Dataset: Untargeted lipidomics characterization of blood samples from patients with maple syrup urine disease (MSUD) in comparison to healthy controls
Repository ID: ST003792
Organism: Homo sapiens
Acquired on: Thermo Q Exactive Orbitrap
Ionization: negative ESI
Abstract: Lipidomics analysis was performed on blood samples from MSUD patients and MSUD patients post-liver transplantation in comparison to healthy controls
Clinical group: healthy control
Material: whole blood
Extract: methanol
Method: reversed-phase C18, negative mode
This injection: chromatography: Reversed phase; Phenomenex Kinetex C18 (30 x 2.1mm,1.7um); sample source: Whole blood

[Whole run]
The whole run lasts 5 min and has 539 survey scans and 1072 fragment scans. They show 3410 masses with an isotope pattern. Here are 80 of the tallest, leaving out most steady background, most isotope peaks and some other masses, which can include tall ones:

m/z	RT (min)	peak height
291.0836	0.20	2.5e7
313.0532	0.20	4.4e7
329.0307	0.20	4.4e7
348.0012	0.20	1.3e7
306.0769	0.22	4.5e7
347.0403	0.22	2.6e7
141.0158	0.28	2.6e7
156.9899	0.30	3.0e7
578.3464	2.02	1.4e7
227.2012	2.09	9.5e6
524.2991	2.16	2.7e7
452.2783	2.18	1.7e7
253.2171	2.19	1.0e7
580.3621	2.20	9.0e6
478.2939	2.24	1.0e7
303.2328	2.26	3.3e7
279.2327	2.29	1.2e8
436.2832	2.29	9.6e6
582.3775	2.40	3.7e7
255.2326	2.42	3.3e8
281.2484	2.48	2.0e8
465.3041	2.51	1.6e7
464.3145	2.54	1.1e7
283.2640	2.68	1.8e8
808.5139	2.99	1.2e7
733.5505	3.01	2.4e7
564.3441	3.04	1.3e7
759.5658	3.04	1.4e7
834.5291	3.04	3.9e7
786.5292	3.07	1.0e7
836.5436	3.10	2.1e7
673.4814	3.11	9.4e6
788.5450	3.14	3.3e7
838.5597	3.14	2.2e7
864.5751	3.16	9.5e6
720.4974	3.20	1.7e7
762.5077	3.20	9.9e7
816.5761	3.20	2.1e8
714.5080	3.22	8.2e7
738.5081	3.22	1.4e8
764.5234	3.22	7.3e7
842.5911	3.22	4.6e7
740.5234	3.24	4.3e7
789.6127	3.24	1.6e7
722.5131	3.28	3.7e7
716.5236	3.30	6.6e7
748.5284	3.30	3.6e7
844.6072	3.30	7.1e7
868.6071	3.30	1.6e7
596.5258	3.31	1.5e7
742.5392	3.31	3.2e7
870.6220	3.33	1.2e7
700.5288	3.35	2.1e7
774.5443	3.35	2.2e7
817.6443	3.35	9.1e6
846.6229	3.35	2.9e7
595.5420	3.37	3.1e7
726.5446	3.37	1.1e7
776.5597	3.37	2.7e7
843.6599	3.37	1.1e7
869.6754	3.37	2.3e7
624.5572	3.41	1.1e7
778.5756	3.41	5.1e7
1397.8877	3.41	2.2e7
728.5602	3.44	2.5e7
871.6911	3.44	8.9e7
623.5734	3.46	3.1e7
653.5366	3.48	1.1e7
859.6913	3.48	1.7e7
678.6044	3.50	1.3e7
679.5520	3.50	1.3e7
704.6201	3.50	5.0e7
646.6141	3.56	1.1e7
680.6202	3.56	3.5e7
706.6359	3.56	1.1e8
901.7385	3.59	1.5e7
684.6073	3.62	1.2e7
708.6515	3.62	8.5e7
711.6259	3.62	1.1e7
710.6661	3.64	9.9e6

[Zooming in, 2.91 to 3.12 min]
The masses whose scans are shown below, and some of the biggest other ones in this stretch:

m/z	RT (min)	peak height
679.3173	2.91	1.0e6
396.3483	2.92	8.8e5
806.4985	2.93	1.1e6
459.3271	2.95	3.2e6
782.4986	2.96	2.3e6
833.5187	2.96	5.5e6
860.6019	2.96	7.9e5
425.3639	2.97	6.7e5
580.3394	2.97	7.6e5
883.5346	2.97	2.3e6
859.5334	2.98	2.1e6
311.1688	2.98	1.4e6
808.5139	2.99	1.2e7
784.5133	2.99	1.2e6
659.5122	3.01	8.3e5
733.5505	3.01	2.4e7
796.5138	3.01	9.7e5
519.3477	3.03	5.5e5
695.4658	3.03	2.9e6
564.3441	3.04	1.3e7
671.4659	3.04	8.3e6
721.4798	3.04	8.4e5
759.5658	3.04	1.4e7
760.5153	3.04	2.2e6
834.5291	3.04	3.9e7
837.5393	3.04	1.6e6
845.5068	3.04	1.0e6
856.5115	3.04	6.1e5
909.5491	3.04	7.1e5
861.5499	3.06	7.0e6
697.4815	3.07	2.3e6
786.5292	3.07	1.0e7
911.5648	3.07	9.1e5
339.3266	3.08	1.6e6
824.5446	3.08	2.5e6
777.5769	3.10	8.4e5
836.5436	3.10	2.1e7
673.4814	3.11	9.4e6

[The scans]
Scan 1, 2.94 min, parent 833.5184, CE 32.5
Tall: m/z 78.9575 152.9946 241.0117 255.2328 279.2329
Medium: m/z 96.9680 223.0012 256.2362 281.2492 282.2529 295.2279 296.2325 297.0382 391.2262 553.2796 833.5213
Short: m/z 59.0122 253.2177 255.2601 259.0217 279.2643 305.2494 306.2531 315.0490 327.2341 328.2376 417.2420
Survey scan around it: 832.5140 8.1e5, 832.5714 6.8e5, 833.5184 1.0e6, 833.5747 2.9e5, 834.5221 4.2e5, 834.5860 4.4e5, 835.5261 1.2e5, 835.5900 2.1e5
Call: [M-H]- of PI 16:0_18:2, C43H79O13P (rule-based lipid annotation). Double-bond positions are not determined.
Assigned peaks:
- 152.9946 C3H6O5P-
- 223.0012 C6H8O7P-
- 241.0117 C6H10O8P-
- 255.2328 C16H31O2-
- 279.2329 C18H31O2-
- 295.2279 C18H31O3-
- 297.0382 C9H14O9P-
- 391.2262 C26H31O3-
- 833.5213 C43H78O13P- (precursor)

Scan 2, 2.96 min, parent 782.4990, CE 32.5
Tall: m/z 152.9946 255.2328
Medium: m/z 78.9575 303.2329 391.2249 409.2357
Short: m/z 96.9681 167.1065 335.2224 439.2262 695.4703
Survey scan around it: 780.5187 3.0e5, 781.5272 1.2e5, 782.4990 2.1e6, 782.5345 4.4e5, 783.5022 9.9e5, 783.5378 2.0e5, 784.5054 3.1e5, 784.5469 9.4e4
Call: C42H73NO10P-; most likely C42H74NO10P as [M-H]-. No structure assigned. (p = 0.99). Class: Glycerophospholipids.
Assigned peaks:
- 152.9946 C3H6O5P-
- 255.2328 C16H31O2-
- 303.2329 C20H31O2-
- 391.2249 C19H36O6P-
- 409.2357 C19H38O7P-

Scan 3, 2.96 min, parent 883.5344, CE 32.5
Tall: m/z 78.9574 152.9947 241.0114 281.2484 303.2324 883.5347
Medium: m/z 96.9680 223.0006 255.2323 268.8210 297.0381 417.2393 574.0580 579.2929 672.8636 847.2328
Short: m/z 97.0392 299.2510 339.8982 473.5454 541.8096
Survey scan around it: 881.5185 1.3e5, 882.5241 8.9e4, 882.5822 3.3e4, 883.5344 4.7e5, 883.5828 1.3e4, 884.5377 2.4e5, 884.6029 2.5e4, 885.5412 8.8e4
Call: [M-H]- of PI 18:1_20:4, C47H81O13P (rule-based lipid annotation).
Assigned peaks:
- 152.9947 C3H6O5P-
- 223.0006 C6H8O7P-
- 241.0114 C6H10O8P-
- 255.2323 C16H31O2-
- 281.2484 C18H33O2-
- 297.0381 C9H14O9P-
- 303.2324 C20H31O2-
- 417.2393 C21H38O6P-
- 579.2929 C27H48O11P-
- 883.5347 C47H80O13P- (precursor)

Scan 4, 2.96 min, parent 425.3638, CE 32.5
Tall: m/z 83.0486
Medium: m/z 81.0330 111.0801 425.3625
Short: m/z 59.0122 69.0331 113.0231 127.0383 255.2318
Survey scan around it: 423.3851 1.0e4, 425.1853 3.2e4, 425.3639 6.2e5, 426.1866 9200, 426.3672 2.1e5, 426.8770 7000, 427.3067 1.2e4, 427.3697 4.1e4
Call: C26H49O4-; most likely C26H50O4 as [M-H]-. No structure assigned. Some main peaks are unassigned, so the spectrum may be mixed.

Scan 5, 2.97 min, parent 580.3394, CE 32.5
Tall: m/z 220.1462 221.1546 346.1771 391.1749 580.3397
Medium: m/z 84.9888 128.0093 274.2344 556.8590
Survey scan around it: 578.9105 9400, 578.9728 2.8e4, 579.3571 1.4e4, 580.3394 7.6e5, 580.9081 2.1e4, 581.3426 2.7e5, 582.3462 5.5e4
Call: Best ion formula, uncertain: C33H46N3O6-. (p = 0.55).
Assigned peaks:
- 128.0093 C3H2N3O3-
- 220.1462 C14H20O2-•
- 221.1546 C14H21O2-
- 346.1771 C18H24N3O4-
- 391.1749 C19H25N3O6-•
- 580.3397 C33H46N3O6- (precursor)

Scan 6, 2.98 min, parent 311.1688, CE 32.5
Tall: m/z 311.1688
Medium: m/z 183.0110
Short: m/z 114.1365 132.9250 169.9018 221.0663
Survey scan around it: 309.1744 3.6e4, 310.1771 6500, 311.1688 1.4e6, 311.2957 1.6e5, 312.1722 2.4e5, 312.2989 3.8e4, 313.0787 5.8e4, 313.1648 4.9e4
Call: C17H27O3S-; most likely C17H28O3S as [M-H]-. No structure assigned. (p = 0.80).
Assigned peaks:
- 183.0110 C8H7O3S-
- 311.1688 C17H27O3S- (precursor)

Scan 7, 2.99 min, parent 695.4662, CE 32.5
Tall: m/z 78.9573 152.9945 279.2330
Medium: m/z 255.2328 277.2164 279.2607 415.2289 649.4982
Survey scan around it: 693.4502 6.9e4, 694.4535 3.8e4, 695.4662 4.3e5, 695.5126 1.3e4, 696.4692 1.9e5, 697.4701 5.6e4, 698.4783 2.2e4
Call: phosphatidic acid; PA 18:2_18:2; C39H69O8P; [M-H]-.
Assigned peaks:
- 152.9945 C3H6O5P-
- 255.2328 C16H31O2-
- 277.2164 C18H29O2-
- 279.2330 C18H31O2-

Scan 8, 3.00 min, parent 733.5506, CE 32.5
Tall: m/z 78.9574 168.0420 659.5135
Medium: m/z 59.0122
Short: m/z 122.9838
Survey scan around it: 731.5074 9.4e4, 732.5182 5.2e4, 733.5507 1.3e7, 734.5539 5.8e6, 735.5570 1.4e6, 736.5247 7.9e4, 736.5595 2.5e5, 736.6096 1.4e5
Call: Ion formula C39H78N2O8P-; adduct and structure open. (p = 0.99).
Assigned peaks:
- 168.0420 C4H11NO4P-
- 659.5135 C36H72N2O6P- loss of C3H6O2

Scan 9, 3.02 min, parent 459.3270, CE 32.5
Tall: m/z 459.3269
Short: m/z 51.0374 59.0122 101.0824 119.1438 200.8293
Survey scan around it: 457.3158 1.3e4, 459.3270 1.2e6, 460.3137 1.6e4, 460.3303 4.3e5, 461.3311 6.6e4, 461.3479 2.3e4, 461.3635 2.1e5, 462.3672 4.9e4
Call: Best ion formula, uncertain: C32H43O2-. Another ion of the same compound would help confirm this.

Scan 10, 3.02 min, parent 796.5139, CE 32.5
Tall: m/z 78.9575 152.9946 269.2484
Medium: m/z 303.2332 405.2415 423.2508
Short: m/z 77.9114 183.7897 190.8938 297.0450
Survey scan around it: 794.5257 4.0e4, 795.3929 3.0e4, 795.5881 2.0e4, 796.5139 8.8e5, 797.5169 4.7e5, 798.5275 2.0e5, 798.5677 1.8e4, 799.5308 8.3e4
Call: Best ion formula, uncertain: C43H75NO10P-.
Assigned peaks:
- 152.9946 C3H6O5P-
- 269.2484 C17H33O2-
- 405.2415 C27H33O3-
- 423.2508 C20H40O7P-

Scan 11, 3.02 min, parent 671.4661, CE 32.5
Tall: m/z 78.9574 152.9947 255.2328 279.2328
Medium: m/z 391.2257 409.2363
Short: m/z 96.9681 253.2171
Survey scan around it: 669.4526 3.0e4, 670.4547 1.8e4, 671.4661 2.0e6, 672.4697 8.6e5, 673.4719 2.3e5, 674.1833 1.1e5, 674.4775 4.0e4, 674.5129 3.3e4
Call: [M-H]- of PA 16:0_18:2, C37H69O8P (rule-based lipid annotation).
Assigned peaks:
- 152.9947 C3H6O5P-
- 255.2328 C16H31O2-
- 279.2328 C18H31O2-
- 391.2257 C19H36O6P-
- 409.2363 C19H38O7P-

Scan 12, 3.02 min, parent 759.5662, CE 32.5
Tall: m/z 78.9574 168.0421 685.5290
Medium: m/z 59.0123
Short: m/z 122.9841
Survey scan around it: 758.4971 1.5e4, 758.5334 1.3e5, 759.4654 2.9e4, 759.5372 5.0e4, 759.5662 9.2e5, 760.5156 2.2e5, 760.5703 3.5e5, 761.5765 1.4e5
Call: Ion formula C41H80N2O8P-; adduct and structure open. (p = 1.00). Class: Sphingolipids.
Assigned peaks:
- 168.0421 C4H11NO4P-
- 685.5290 C38H74N2O6P- loss of C3H6O2

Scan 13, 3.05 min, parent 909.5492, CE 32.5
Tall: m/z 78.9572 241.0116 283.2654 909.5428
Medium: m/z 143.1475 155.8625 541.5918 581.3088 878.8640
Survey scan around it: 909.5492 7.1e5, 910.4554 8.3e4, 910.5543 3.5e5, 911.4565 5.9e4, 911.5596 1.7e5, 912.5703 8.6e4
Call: Ion formula C49H82O13P-; adduct and structure open.

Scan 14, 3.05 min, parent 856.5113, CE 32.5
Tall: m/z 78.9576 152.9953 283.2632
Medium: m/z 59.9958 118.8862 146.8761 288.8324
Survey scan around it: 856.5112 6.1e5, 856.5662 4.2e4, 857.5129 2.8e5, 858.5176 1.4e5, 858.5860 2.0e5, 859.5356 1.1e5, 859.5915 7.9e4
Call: Lipid PS 40:6 (C46H78NO10P, [M+Na-2H]-); chains and positions are not fixed. Another ion of the same compound would help confirm this. (p = 0.90).
Assigned peaks:
- 283.2632 C18H35O2-

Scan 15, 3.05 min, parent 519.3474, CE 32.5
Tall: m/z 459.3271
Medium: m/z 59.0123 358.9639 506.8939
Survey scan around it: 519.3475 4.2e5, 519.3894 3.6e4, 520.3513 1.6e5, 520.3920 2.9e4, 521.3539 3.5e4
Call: Best ion formula, uncertain: C34H47O4-.

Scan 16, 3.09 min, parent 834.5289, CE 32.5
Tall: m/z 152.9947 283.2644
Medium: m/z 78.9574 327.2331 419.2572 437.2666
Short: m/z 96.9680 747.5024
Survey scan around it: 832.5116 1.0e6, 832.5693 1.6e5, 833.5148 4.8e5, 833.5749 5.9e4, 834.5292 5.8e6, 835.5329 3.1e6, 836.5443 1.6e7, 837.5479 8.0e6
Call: Appears at about the same time as scan 14, and the two masses fit one molecule, C46H78NO10P, as [M+Na-2H]- there and [M-H]- here. So this ion is probably C46H77NO10P-.
Assigned peaks:
- 152.9947 C3H6O5P-
- 283.2644 C18H35O2-
- 327.2331 C22H31O2-
- 419.2572 C28H35O3-
- 437.2666 C21H42O7P-

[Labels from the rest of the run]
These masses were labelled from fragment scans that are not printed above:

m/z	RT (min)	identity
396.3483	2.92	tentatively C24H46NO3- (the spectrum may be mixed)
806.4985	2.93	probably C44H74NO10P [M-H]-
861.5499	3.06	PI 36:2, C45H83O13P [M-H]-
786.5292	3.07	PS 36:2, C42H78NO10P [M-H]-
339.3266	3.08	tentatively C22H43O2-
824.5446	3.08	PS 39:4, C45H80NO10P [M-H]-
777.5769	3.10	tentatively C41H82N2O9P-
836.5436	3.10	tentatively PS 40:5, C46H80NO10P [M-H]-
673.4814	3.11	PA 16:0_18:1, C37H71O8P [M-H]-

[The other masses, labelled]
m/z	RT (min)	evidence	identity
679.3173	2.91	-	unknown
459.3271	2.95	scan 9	tentatively C32H43O2-
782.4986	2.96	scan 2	probably C42H74NO10P [M-H]-
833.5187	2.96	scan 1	PI 16:0_18:2, C43H79O13P [M-H]-
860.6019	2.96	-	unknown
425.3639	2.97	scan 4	probably C26H50O4 [M-H]- (the spectrum may be mixed)
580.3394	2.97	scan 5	tentatively C33H46N3O6-
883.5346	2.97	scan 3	PI 18:1_20:4, C47H81O13P [M-H]-
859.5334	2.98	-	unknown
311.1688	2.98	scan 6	probably C17H28O3S [M-H]-
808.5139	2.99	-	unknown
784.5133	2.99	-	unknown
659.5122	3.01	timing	probably an in-source fragment of the molecule that gives 733.5505 (C39H78N2O8P-)
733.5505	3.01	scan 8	C39H78N2O8P-
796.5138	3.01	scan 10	tentatively C43H75NO10P-
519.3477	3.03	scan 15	tentatively C34H47O4-
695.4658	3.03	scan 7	PA 18:2_18:2, C39H69O8P [M-H]-
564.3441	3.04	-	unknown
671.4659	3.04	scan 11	PA 16:0_18:2, C37H69O8P [M-H]-
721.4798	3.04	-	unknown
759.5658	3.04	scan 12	C41H80N2O8P-
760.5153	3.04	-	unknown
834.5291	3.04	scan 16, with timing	probably [M-H]- of the molecule that gives 856.5115 (likely PS 40:6)
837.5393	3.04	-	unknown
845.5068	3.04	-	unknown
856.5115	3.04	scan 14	likely PS 40:6, C46H78NO10P [M+Na-2H]-
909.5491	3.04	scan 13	probably C49H82O13P-
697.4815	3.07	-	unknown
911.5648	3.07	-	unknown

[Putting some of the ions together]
- At 3.04 min, 2 masses probably come from one molecule, likely PS 40:6 (C46H78NO10P): 856.5115 [M+Na-2H]- and 834.5291 [M-H]-.